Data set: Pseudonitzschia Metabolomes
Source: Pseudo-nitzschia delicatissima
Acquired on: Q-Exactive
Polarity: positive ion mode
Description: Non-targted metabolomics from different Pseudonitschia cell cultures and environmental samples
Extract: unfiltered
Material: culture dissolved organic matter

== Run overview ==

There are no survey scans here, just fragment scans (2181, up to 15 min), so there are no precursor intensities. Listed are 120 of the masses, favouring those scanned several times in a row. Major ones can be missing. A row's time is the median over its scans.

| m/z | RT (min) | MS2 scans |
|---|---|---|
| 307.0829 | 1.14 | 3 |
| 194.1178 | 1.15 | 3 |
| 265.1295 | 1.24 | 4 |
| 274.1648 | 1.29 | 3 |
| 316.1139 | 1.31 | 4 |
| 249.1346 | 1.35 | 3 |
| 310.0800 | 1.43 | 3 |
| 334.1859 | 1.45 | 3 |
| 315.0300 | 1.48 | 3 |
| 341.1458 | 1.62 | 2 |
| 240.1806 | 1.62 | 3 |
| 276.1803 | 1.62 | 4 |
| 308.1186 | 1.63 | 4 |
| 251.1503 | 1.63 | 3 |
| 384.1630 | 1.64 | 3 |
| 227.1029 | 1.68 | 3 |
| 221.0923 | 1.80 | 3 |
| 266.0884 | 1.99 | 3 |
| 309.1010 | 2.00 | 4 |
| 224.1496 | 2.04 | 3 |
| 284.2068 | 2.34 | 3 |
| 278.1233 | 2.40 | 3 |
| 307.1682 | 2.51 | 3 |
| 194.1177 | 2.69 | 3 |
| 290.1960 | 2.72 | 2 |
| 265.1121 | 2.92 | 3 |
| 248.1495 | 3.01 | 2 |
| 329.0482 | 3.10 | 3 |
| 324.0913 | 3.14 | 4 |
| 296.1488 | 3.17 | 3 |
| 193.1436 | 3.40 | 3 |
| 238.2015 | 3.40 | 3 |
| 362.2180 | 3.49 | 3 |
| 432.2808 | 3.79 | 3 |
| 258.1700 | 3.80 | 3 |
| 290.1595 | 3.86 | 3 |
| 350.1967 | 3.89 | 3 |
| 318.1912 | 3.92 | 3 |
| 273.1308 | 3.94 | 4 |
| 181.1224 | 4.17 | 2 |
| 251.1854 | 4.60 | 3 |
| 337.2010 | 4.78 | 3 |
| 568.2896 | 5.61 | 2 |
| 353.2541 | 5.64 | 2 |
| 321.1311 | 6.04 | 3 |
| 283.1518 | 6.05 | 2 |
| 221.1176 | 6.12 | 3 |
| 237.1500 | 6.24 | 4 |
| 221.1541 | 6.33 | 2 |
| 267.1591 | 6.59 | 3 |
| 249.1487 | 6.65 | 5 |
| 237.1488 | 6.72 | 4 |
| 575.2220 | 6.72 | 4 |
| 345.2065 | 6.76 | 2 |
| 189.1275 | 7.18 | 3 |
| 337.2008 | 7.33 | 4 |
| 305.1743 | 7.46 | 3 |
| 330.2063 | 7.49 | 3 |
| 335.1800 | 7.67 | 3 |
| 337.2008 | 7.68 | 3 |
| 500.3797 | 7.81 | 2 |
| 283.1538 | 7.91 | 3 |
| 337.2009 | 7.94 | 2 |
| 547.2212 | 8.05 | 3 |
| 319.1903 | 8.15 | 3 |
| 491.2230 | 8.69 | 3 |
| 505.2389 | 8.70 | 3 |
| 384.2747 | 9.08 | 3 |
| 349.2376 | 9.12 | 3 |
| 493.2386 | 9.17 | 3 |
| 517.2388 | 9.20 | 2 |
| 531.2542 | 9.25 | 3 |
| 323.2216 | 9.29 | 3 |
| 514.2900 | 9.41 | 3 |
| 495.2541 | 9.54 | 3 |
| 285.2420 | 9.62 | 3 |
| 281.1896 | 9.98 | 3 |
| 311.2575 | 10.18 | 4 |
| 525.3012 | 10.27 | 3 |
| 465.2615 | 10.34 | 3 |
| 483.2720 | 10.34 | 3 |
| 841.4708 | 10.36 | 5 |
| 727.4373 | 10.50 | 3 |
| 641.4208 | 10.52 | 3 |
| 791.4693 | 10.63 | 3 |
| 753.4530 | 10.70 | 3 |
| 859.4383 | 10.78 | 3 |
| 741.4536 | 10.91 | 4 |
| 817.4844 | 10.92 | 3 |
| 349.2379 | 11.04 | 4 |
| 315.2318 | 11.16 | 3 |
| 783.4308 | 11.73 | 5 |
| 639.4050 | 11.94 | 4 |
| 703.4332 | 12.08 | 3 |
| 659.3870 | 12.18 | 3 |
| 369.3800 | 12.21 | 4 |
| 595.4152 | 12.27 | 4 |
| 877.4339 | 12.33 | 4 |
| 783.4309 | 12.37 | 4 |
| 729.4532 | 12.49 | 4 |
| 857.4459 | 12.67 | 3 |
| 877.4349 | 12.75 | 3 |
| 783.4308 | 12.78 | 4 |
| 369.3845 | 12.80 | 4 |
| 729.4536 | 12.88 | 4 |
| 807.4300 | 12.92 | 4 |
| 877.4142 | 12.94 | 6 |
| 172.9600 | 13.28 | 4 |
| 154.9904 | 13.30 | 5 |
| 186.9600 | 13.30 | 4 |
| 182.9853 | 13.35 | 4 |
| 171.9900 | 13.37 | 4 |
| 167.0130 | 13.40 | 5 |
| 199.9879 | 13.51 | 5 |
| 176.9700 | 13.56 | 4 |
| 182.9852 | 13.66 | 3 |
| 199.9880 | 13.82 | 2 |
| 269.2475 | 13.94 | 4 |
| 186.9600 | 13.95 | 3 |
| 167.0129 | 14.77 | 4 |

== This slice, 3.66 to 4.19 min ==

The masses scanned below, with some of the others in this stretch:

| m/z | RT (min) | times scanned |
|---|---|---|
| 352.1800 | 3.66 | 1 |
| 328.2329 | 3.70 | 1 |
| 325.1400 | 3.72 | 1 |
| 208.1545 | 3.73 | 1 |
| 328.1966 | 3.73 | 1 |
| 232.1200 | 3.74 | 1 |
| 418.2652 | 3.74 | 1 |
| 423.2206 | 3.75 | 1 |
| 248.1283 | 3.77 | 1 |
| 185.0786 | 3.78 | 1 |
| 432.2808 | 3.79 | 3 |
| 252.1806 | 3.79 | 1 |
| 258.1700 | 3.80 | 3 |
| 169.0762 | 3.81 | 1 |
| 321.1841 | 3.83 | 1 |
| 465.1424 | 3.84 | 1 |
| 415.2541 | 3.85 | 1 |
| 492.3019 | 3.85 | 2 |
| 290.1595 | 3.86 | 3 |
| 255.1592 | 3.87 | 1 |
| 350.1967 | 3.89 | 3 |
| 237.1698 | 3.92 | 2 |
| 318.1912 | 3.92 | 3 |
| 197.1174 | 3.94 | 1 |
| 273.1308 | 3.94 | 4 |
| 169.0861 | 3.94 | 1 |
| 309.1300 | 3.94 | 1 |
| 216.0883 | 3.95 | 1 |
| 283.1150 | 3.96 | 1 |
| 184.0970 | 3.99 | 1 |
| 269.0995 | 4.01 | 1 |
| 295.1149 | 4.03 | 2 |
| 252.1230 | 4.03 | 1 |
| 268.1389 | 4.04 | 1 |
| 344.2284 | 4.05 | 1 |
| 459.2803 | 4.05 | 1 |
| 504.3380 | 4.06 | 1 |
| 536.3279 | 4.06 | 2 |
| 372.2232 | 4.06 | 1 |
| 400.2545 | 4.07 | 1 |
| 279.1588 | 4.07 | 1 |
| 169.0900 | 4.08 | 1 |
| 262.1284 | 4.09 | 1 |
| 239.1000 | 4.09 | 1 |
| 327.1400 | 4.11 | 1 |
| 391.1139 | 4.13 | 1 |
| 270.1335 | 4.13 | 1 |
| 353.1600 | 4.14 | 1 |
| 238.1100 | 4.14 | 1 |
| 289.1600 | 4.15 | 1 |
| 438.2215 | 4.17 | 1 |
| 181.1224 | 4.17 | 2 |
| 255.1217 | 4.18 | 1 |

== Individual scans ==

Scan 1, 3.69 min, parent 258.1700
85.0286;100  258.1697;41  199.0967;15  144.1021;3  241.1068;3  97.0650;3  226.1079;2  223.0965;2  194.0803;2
acylcarnitine; CAR 6:1; C13H23NO4; [M+H]+.
Annotated peaks: 85.0286 = C4H5O2+ loss of C9H19NO2; 199.0967 = C10H15O4+ loss of C3H9N; 258.1697 = precursor

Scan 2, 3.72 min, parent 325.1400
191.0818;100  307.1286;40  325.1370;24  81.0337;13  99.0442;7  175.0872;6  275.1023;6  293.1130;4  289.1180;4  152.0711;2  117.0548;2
[M+H]+ of C15H20N2O6, probably Quinoxalinedione + 2Methyl +, Cc1cc2[nH]c(=O)c(=O)n(CC(O)C(O)C(O)CO)c2cc1C. Likely class: Diazanaphthalenes.
Annotated peaks: 81.0337 = C5H5O+; 99.0442 = C5H7O2+; 175.0872 = C10H11N2O+ loss of C5H10O5; 191.0818 = C10H11N2O2+ loss of C5H10O4; 275.1023 = C14H15N2O4+; 307.1286 = C15H19N2O5+ loss of H2O; 325.1370 = precursor
Candidates for C15H20N2O6 [M+H]+, with the chance of each: Quinoxalinedione + 2Methyl +, Cc1cc2[nH]c(=O)c(=O)n(CC(O)C(O)C(O)CO)c2cc1C 83%; not listed 17%

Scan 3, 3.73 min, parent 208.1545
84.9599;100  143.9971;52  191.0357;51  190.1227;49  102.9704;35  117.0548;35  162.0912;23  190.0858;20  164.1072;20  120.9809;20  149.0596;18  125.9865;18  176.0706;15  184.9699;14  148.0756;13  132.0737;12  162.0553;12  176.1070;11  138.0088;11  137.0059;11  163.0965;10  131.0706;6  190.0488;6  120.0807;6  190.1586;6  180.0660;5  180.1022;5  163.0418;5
Tentative composition C9H22NO4+. This spectrum alone may not be enough to confirm it. Some main peaks are unassigned, so the spectrum may be mixed.

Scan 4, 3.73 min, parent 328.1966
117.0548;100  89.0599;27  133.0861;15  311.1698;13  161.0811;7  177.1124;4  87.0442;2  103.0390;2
[M+NH4]+ of C13H26O8, probably COC(=O)COCCOCCOCCOCCOCCO. Likely class: Carboxylic acids and derivatives.
Annotated peaks: 89.0599 = C4H9O2+; 117.0548 = C5H9O3+; 133.0861 = C6H13O3+ loss of C7H17NO5; 161.0811 = C7H13O4+; 177.1124 = C8H17O4+ loss of C5H13NO4; 311.1698 = C13H27O8+ loss of NH3
Candidates for C13H26O8 [M+NH4]+, with the chance of each: COC(=O)COCCOCCOCCOCCOCCO 73%; not listed 27%

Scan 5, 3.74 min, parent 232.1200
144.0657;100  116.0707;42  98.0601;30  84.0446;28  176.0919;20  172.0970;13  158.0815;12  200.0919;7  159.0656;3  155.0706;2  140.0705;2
Low-mass fragments fit 172.0970 C8H14NO3+, 158.0815 C7H12NO3+, 144.0657 C6H10NO3+, 116.0707 C5H10NO2+, 98.0601 C5H8NO+, 84.0446 C4H6NO+. Commonly read as 84.0446 (glutamate or glutamine fragment), though other structures fit.

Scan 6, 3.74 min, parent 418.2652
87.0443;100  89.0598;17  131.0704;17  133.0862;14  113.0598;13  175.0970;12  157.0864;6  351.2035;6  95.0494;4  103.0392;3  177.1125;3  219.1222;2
Tentatively COC(O)COCCOCCOCCOCCOCCOCCOCCO or a related isomer (C17H36O10, [M+NH4]+).
Annotated peaks: 87.0443 = C4H7O2+; 89.0598 = C4H9O2+; 113.0598 = C6H9O2+; 131.0704 = C6H11O3+; 133.0862 = C6H13O3+; 157.0864 = C8H13O3+; 175.0970 = C8H15O4+
Candidates for C17H36O10 [M+NH4]+, with the chance of each: COC(O)COCCOCCOCCOCCOCCOCCOCCO 17%; not listed 83%

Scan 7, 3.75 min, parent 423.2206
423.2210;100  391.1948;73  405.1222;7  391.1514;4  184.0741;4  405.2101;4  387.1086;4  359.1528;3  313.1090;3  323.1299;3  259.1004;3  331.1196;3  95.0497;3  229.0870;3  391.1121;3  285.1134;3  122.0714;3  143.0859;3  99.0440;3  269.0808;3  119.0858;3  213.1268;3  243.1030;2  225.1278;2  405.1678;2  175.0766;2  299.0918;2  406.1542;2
Comes out with scan 6, and the two masses fit one molecule, C17H36O10, as [M+NH4]+ there and [M+Na]+ here. The ion is then C17H36NaO10+.
Annotated peaks: 391.1948 = C16H32NaO9+ loss of CH4O; 405.2101 = C17H34NaO9+ loss of H2O; 423.2210 = precursor

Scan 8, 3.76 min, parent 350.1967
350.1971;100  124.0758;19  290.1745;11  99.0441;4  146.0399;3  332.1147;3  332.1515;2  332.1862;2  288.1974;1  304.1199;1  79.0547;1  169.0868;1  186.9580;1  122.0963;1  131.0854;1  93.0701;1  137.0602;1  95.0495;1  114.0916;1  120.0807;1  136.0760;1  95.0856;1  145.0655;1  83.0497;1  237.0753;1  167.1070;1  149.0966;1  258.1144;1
Tentative composition C19H28NO5+.
Annotated peaks: 79.0547 = C6H7+; 93.0701 = C7H9+; 95.0495 = C6H7O+; 99.0441 = C5H7O2+; 114.0916 = C6H12NO+; 120.0807 = C8H10N+; 122.0963 = C8H12N+; 124.0758 = C7H10NO+; 131.0854 = C10H11+; 136.0760 = C8H10NO+; 137.0602 = C8H9O2+; 169.0868 = C9H13O3+ loss of C10H15NO2; 290.1745 = C17H24NO3+ loss of C2H4O2; 332.1862 = C19H26NO4+ loss of H2O; 350.1971 = precursor

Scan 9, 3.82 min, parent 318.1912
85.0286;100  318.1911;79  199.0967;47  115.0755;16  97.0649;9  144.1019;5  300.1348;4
Fragments are those of a acylcarnitine. Mass fits CAR 8:1;O2, C15H27NO6, as [M+H]+.
Annotated peaks: 85.0286 = C4H5O2+; 97.0649 = C6H9O+; 115.0755 = C6H11O2+; 144.1019 = C7H14NO2+ loss of C8H14O4; 199.0967 = C10H15O4+ loss of C5H13NO2; 318.1911 = precursor

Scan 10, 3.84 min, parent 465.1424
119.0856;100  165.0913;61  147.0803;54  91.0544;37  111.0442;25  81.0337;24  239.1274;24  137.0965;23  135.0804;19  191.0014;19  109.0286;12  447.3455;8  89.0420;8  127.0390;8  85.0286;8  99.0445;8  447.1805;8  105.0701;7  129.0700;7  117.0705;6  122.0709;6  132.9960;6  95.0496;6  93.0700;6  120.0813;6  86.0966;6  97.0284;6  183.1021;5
Formula candidates: C19H29O11S+, score 0.89. Top candidate: [M+H]+ of C19H28O11S. Assuming C19H29O11S+: peaks explained: 239.1274 C13H19O4+, 191.0014 C6H7O5S+, 183.1021 C10H15O3+, 165.0913 C10H13O2+, 147.0803 C10H11O+, 137.0965 C9H13O+, 135.0804 C9H11O+, 132.9960 C4H5O3S+, 129.0700 C10H9+, 127.0390 C6H7O3+, 119.0856 C9H11+, 117.0705 C9H9+, 111.0442 C6H7O2+, 109.0286 C6H5O2+, 105.0701 C8H9+, 99.0445 C5H7O2+, 97.0284 C5H5O2+, 95.0496 C6H7O+, 93.0700 C7H9+, 91.0544 C7H7+, 89.0420 C4H9S+, 85.0286 C4H5O2+, 81.0337 C5H5O+.

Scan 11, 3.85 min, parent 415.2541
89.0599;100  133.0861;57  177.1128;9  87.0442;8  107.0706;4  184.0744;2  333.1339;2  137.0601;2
Best structure, with high confidence: Nonaethylene glycol, OCCOCCOCCOCCOCCOCCOCCOCCOCCO (C18H38O10, [M+H]+). Likely class: Organooxygen compounds.
Annotated peaks: 87.0442 = C4H7O2+; 89.0599 = C4H9O2+; 133.0861 = C6H13O3+; 177.1128 = C8H17O4+
Candidates for C18H38O10 [M+H]+, with the chance of each: Nonaethylene glycol, OCCOCCOCCOCCOCCOCCOCCOCCOCCO 91%; not listed 9%

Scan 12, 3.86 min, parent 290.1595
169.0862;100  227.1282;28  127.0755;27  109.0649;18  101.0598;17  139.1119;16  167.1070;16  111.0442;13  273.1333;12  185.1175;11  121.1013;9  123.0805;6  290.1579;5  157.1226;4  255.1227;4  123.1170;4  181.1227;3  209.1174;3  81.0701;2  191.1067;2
Ion formula C13H24NO6+; adduct and structure open.
Annotated peaks: 101.0598 = C5H9O2+ loss of C8H15NO4; 109.0649 = C7H9O+ loss of C6H15NO5; 111.0442 = C6H7O2+ loss of C7H17NO4; 121.1013 = C9H13+ loss of C4H11NO6; 123.0805 = C8H11O+ loss of C5H13NO5; 127.0755 = C7H11O2+ loss of C6H13NO4; 139.1119 = C9H15O+ loss of C4H9NO5; 157.1226 = C9H17O2+ loss of C4H7NO4; 167.1070 = C10H15O2+ loss of C3H9NO4; 169.0862 = C9H13O3+ loss of C4H11NO3; 185.1175 = C10H17O3+ loss of C3H7NO3; 227.1282 = C12H19O4+ loss of CH5NO2; 255.1227 = C13H19O5+ loss of H2O + NH3; 273.1333 = C13H21O6+ loss of NH3; 290.1579 = precursor

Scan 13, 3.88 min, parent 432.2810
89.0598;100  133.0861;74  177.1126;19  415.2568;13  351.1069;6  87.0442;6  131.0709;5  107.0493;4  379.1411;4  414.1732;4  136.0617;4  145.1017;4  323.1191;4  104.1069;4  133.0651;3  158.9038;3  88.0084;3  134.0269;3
Appears at about the same time as scan 11, and together they fit one molecule, C18H38O10, as [M+H]+ there and [M+NH4]+ here. [M+NH4]+ of C18H38O10, probably Nonaethylene glycol, OCCOCCOCCOCCOCCOCCOCCOCCOCCO.
Annotated peaks: 87.0442 = C4H7O2+; 89.0598 = C4H9O2+; 107.0493 = C7H7O+; 131.0709 = C6H11O3+; 133.0861 = C6H13O3+; 177.1126 = C8H17O4+
Candidates for C18H38O10 [M+NH4]+, with the chance of each: Nonaethylene glycol, OCCOCCOCCOCCOCCOCCOCCOCCOCCO 86%; not listed 14%

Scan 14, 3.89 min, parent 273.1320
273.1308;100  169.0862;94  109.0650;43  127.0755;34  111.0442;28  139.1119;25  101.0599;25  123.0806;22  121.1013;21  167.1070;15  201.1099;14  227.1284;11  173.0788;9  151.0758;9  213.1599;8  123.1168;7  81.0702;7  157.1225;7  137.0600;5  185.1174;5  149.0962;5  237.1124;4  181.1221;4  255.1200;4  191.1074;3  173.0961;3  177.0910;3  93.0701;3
Formula candidates: C11H22NaO6+, score 0.10. Low-mass fragments fit 169.0862 C9H13O3+, 167.1070 C10H15O2+, 157.1225 C9H17O2+, 151.0758 C9H11O2+, 149.0962 C10H13O+, 139.1119 C9H15O+, 137.0600 C8H9O2+, 127.0755 C7H11O2+, 123.1168 C9H15+, 123.0806 C8H11O+, 121.1013 C9H13+, 111.0442 C6H7O2+, 109.0650 C7H9O+, 101.0599 C5H9O2+, 81.0702 C6H9+.

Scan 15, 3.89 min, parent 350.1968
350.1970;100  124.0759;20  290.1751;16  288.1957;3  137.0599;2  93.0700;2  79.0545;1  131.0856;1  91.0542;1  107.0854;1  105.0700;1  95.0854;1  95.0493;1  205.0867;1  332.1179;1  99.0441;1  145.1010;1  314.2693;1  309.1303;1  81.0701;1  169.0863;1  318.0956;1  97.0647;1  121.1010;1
Tentative composition C19H28NO5+.
Annotated peaks: 79.0545 = C6H7+; 91.0542 = C7H7+; 93.0700 = C7H9+; 95.0493 = C6H7O+; 95.0854 = C7H11+; 99.0441 = C5H7O2+; 105.0700 = C8H9+; 107.0854 = C8H11+; 124.0759 = C7H10NO+; 131.0856 = C10H11+; 137.0599 = C8H9O2+; 145.1010 = C11H13+; 205.0867 = C12H13O3+ loss of C7H15NO2; 288.1957 = C18H26NO2+ loss of CH2O3; 290.1751 = C17H24NO3+ loss of C2H4O2; 350.1970 = precursor

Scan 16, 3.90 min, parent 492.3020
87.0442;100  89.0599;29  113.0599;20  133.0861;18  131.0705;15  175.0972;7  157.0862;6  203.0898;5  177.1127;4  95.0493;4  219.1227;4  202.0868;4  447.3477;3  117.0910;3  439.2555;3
Tentatively OCCOCCOCCOCCOCCOOCCOCCOCCOCCOCCO or a related isomer (C20H42O12, [M+NH4]+). Likely class: Organooxygen compounds.
Annotated peaks: 87.0442 = C4H7O2+; 89.0599 = C4H9O2+; 95.0493 = C6H7O+; 113.0599 = C6H9O2+; 131.0705 = C6H11O3+; 133.0861 = C6H13O3+; 157.0862 = C8H13O3+; 175.0972 = C8H15O4+; 177.1127 = C8H17O4+
Candidates for C20H42O12 [M+NH4]+, with the chance of each: OCCOCCOCCOCCOCCOOCCOCCOCCOCCOCCO 20%; not listed 80%

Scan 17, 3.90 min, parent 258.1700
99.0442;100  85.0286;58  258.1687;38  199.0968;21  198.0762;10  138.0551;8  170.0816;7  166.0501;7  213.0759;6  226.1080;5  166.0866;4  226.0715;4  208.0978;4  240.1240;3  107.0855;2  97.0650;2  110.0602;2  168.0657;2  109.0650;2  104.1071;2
Ion formula C13H24NO4+; adduct and structure open.
Annotated peaks: 85.0286 = C4H5O2+ loss of C9H19NO2; 99.0442 = C5H7O2+ loss of C8H17NO2; 138.0551 = C7H8NO2+; 170.0816 = C8H12NO3+ loss of C5H12O; 199.0968 = C10H15O4+ loss of C3H9N; 258.1687 = precursor

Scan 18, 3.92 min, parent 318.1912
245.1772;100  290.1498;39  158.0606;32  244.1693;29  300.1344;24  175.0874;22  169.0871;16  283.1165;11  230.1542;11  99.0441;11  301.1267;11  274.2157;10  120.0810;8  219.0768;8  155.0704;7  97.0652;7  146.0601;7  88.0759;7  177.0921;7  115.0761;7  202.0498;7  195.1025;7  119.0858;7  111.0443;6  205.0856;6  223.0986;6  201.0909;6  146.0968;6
Ion formula C15H28NO6+; adduct and structure open. A better scan would help confirm this.

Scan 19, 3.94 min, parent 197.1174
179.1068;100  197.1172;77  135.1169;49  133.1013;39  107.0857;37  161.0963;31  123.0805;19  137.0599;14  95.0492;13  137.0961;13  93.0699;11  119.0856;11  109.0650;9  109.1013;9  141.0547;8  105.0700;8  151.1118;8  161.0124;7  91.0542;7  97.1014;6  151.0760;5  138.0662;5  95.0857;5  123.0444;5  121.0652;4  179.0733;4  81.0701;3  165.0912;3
Putatively Loliolide (C11H16O3, [M+H]+): CC1(C)CC(O)CC2(C)OC(=O)C=C12.
Annotated peaks: 81.0701 = C6H9+ loss of C5H8O3; 91.0542 = C7H7+ loss of C4H10O3; 93.0699 = C7H9+ loss of C4H8O3; 95.0492 = C6H7O+ loss of C5H10O2; 95.0857 = C7H11+ loss of C4H6O3; 105.0700 = C8H9+ loss of C3H8O3; 107.0857 = C8H11+ loss of C3H6O3; 109.0650 = C7H9O+ loss of C4H8O2; 109.1013 = C8H13+ loss of C3H4O3; 119.0856 = C9H11+ loss of C2H6O3; 121.0652 = C8H9O+ loss of C3H8O2; 123.0444 = C7H7O2+ loss of C4H10O; 123.0805 = C8H11O+ loss of C3H6O2; 133.1013 = C10H13+ loss of CH2O2 + H2O; 135.1169 = C10H15+ loss of CH2O3; 137.0599 = C8H9O2+ loss of C3H8O; 137.0961 = C9H13O+ loss of C2H4O2; 151.0760 = C9H11O2+ loss of C2H6O; 151.1118 = C10H15O+ loss of CH2O2; 161.0963 = C11H13O+ loss of 2 H2O; 179.1068 = C11H15O2+ loss of H2O; 197.1172 = precursor

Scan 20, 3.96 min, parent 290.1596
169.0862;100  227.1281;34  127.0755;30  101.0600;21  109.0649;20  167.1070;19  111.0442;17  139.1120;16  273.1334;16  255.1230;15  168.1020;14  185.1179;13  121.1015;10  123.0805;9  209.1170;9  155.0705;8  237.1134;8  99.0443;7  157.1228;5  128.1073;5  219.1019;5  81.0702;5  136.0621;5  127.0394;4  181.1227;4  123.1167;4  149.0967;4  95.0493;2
Ion formula C13H24NO6+; adduct and structure open.
Annotated peaks: 81.0702 = C6H9+; 99.0443 = C5H7O2+ loss of C8H17NO4; 101.0600 = C5H9O2+ loss of C8H15NO4; 109.0649 = C7H9O+ loss of C6H15NO5; 111.0442 = C6H7O2+ loss of C7H17NO4; 121.1015 = C9H13+ loss of C4H11NO6; 123.0805 = C8H11O+ loss of C5H13NO5; 123.1167 = C9H15+ loss of C4H9NO6; 127.0394 = C6H7O3+ loss of C7H17NO3; 127.0755 = C7H11O2+ loss of C6H13NO4; 139.1120 = C9H15O+ loss of C4H9NO5; 149.0967 = C10H13O+; 155.0705 = C8H11O3+ loss of C5H13NO3; 157.1228 = C9H17O2+ loss of C4H7NO4; 167.1070 = C10H15O2+ loss of C3H9NO4; 168.1020 = C9H14NO2+ loss of C4H10O4; 169.0862 = C9H13O3+ loss of C4H11NO3; 181.1227 = C11H17O2+ loss of C2H7NO4; 185.1179 = C10H17O3+ loss of C3H7NO3; 209.1170 = C12H17O3+; 219.1019 = C13H15O3+; 227.1281 = C12H19O4+ loss of CH5NO2; 237.1134 = C13H17O4+ loss of 2 H2O + NH3; 255.1230 = C13H19O5+ loss of H2O + NH3; 273.1334 = C13H21O6+ loss of NH3

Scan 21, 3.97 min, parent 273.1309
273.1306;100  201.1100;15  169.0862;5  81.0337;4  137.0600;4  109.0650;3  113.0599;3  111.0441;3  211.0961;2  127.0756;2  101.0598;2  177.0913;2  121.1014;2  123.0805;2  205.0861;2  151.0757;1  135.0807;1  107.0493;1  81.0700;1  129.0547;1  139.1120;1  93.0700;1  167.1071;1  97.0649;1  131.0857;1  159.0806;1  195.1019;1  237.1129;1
Ion C11H22NaO6+, likely [M+Na]+ of C11H22O6; structure open. Likely class: Carboxylic acids and derivatives.
Annotated peaks: 81.0337 = C5H5O+; 81.0700 = C6H9+; 93.0700 = C7H9+; 97.0649 = C6H9O+; 101.0598 = C5H9O2+ loss of C6H13NaO4; 107.0493 = C7H7O+; 109.0650 = C7H9O+; 111.0441 = C6H7O2+; 113.0599 = C6H9O2+; 121.1014 = C9H13+; 123.0805 = C8H11O+; 127.0756 = C7H11O2+; 129.0547 = C6H9O3+; 131.0857 = C10H11+; 135.0807 = C9H11O+; 137.0600 = C8H9O2+; 139.1120 = C9H15O+; 151.0757 = C9H11O2+; 167.1071 = C10H15O2+; 169.0862 = C9H13O3+; 177.0913 = C11H13O2+; 195.1019 = C11H15O3+; 201.1100 = C8H18NaO4+ loss of C3H4O2; 273.1306 = precursor

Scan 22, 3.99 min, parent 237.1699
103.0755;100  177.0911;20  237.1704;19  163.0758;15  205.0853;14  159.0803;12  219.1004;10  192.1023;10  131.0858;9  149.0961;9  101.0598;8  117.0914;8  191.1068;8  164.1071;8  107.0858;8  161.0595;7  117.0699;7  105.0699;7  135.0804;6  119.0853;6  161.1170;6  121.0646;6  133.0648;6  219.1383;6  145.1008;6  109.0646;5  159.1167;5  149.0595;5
Ion C11H25O5+, likely [M+H]+ of C11H24O5; structure open.
Annotated peaks: 101.0598 = C5H9O2+; 103.0755 = C5H11O2+ loss of C6H14O3; 105.0699 = C8H9+; 107.0858 = C8H11+; 109.0646 = C7H9O+; 117.0699 = C9H9+; 117.0914 = C6H13O2+ loss of C5H12O3; 119.0853 = C9H11+; 121.0646 = C8H9O+; 135.0804 = C9H11O+; 149.0961 = C10H13O+; 161.1170 = C8H17O3+ loss of C3H8O2; 237.1704 = precursor

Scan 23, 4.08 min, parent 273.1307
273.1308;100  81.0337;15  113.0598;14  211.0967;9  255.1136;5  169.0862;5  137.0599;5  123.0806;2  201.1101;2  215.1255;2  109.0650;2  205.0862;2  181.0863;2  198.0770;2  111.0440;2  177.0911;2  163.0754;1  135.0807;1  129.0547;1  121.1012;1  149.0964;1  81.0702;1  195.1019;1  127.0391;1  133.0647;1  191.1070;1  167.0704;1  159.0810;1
Tentative composition C11H22NaO6+.
Annotated peaks: 81.0337 = C5H5O+; 81.0702 = C6H9+; 109.0650 = C7H9O+; 111.0440 = C6H7O2+; 113.0598 = C6H9O2+; 121.1012 = C9H13+; 123.0806 = C8H11O+; 127.0391 = C6H7O3+; 129.0547 = C6H9O3+; 133.0647 = C9H9O+; 135.0807 = C9H11O+; 137.0599 = C8H9O2+; 149.0964 = C10H13O+; 163.0754 = C10H11O2+; 167.0704 = C9H11O3+; 169.0862 = C9H13O3+; 177.0911 = C11H13O2+; 181.0863 = C10H13O3+; 195.1019 = C11H15O3+; 201.1101 = C8H18NaO4+ loss of C3H4O2; 215.1255 = C9H20NaO4+ loss of C2H2O2; 273.1308 = precursor

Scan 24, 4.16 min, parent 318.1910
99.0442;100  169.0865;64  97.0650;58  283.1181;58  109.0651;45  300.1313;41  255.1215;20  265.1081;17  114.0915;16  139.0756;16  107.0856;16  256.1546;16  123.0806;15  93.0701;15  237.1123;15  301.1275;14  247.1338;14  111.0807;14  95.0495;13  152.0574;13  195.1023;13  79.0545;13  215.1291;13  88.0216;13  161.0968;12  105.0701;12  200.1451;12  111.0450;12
Tentative composition C15H28NO6+.
Annotated peaks: 79.0545 = C6H7+; 93.0701 = C7H9+; 95.0495 = C6H7O+; 97.0650 = C6H9O+; 99.0442 = C5H7O2+; 105.0701 = C8H9+; 107.0856 = C8H11+; 109.0651 = C7H9O+; 111.0450 = C6H7O2+; 111.0807 = C7H11O+; 114.0915 = C6H12NO+; 123.0806 = C8H11O+ loss of C7H17NO5; 139.0756 = C8H11O2+ loss of C7H17NO4; 161.0968 = C11H13O+; 169.0865 = C9H13O3+ loss of C6H15NO3; 237.1123 = C13H17O4+; 247.1338 = C15H19O3+; 256.1546 = C13H22NO4+ loss of C2H6O2

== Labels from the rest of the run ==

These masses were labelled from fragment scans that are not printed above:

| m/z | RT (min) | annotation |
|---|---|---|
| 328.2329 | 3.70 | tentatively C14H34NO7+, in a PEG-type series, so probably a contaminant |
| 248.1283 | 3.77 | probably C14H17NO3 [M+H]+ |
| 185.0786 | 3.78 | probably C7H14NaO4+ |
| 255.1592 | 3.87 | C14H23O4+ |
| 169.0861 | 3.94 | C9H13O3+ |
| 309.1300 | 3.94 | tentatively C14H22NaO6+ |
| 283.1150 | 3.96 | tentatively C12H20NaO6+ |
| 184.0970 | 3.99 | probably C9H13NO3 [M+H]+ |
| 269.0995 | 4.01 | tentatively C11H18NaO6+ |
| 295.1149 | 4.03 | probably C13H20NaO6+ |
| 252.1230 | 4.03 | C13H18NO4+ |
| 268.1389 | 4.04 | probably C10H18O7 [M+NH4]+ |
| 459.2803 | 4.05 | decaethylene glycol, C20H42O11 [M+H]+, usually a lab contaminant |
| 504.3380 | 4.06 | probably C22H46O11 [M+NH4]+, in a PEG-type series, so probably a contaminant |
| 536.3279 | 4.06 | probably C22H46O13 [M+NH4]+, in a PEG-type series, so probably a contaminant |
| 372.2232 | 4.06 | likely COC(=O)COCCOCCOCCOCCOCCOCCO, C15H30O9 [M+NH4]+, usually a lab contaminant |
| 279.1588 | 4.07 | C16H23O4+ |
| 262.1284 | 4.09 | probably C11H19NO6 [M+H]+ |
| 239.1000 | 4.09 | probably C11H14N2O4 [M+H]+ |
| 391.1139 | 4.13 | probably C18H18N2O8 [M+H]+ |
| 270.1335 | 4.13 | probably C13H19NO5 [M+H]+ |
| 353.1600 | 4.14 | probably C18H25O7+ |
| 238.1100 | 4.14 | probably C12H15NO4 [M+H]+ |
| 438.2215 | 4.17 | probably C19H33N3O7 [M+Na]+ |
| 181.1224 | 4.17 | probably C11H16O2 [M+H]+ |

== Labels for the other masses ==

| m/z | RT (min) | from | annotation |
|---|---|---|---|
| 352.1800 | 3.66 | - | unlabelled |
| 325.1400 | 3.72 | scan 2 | likely Quinoxalinedione + 2Methyl +, C15H20N2O6 [M+H]+ |
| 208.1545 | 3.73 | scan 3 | tentatively C9H22NO4+ (the spectrum may be mixed) |
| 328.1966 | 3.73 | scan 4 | likely COC(=O)COCCOCCOCCOCCOCCO, C13H26O8 [M+NH4]+, usually a lab contaminant |
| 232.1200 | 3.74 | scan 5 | unlabelled |
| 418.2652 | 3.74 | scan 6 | tentatively COC(O)COCCOCCOCCOCCOCCOCCOCCO or an isomer, C17H36O10 [M+NH4]+, usually a lab contaminant |
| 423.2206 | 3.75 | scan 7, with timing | probably [M+Na]+ of the molecule that gives 418.2652 (tentatively COC(O)COCCOCCOCCOCCOCCOCCOCCO or an isomer), usually a lab contaminant |
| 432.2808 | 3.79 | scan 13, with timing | probably [M+NH4]+ of the molecule that gives 415.2541 (Nonaethylene glycol), usually a lab contaminant |
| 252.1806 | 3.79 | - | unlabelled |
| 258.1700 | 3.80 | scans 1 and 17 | CAR 6:1, C13H23NO4 [M+H]+ |
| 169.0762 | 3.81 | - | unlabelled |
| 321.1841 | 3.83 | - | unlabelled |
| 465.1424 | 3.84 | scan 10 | unlabelled |
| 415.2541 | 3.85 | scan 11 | Nonaethylene glycol, C18H38O10 [M+H]+, usually a lab contaminant |
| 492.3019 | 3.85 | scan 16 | tentatively OCCOCCOCCOCCOCCOOCCOCCOCCOCCOCCO or an isomer, C20H42O12 [M+NH4]+, usually a lab contaminant |
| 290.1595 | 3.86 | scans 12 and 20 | C13H24NO6+ |
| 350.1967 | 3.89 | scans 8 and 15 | tentatively C19H28NO5+ |
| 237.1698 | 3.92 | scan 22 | probably C11H24O5 [M+H]+ |
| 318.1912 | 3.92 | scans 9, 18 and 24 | CAR 8:1;O2, C15H27NO6 [M+H]+ |
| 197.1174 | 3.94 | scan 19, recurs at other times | putatively Loliolide, C11H16O3 [M+H]+ (perhaps background, or a peak's tail) |
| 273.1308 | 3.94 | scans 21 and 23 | probably C11H22O6 [M+Na]+ |
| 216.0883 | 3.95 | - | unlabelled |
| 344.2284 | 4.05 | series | probably a PEG-type polymer or detergent, in a series with steps of C2H4O |
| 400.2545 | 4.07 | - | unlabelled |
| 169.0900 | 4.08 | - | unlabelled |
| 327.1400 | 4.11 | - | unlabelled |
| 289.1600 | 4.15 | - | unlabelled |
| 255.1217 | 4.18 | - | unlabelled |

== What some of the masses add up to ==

- At 3.74 min, 2 masses probably come from one molecule, tentatively COC(O)COCCOCCOCCOCCOCCOCCOCCO or an isomer (C17H36O10), usually a lab contaminant: 418.2652 [M+NH4]+ and 423.2206 [M+Na]+.
- At 3.85 min, 2 masses probably come from one molecule, Nonaethylene glycol (C18H38O10), usually a lab contaminant: 415.2541 [M+H]+ and 432.2808 [M+NH4]+.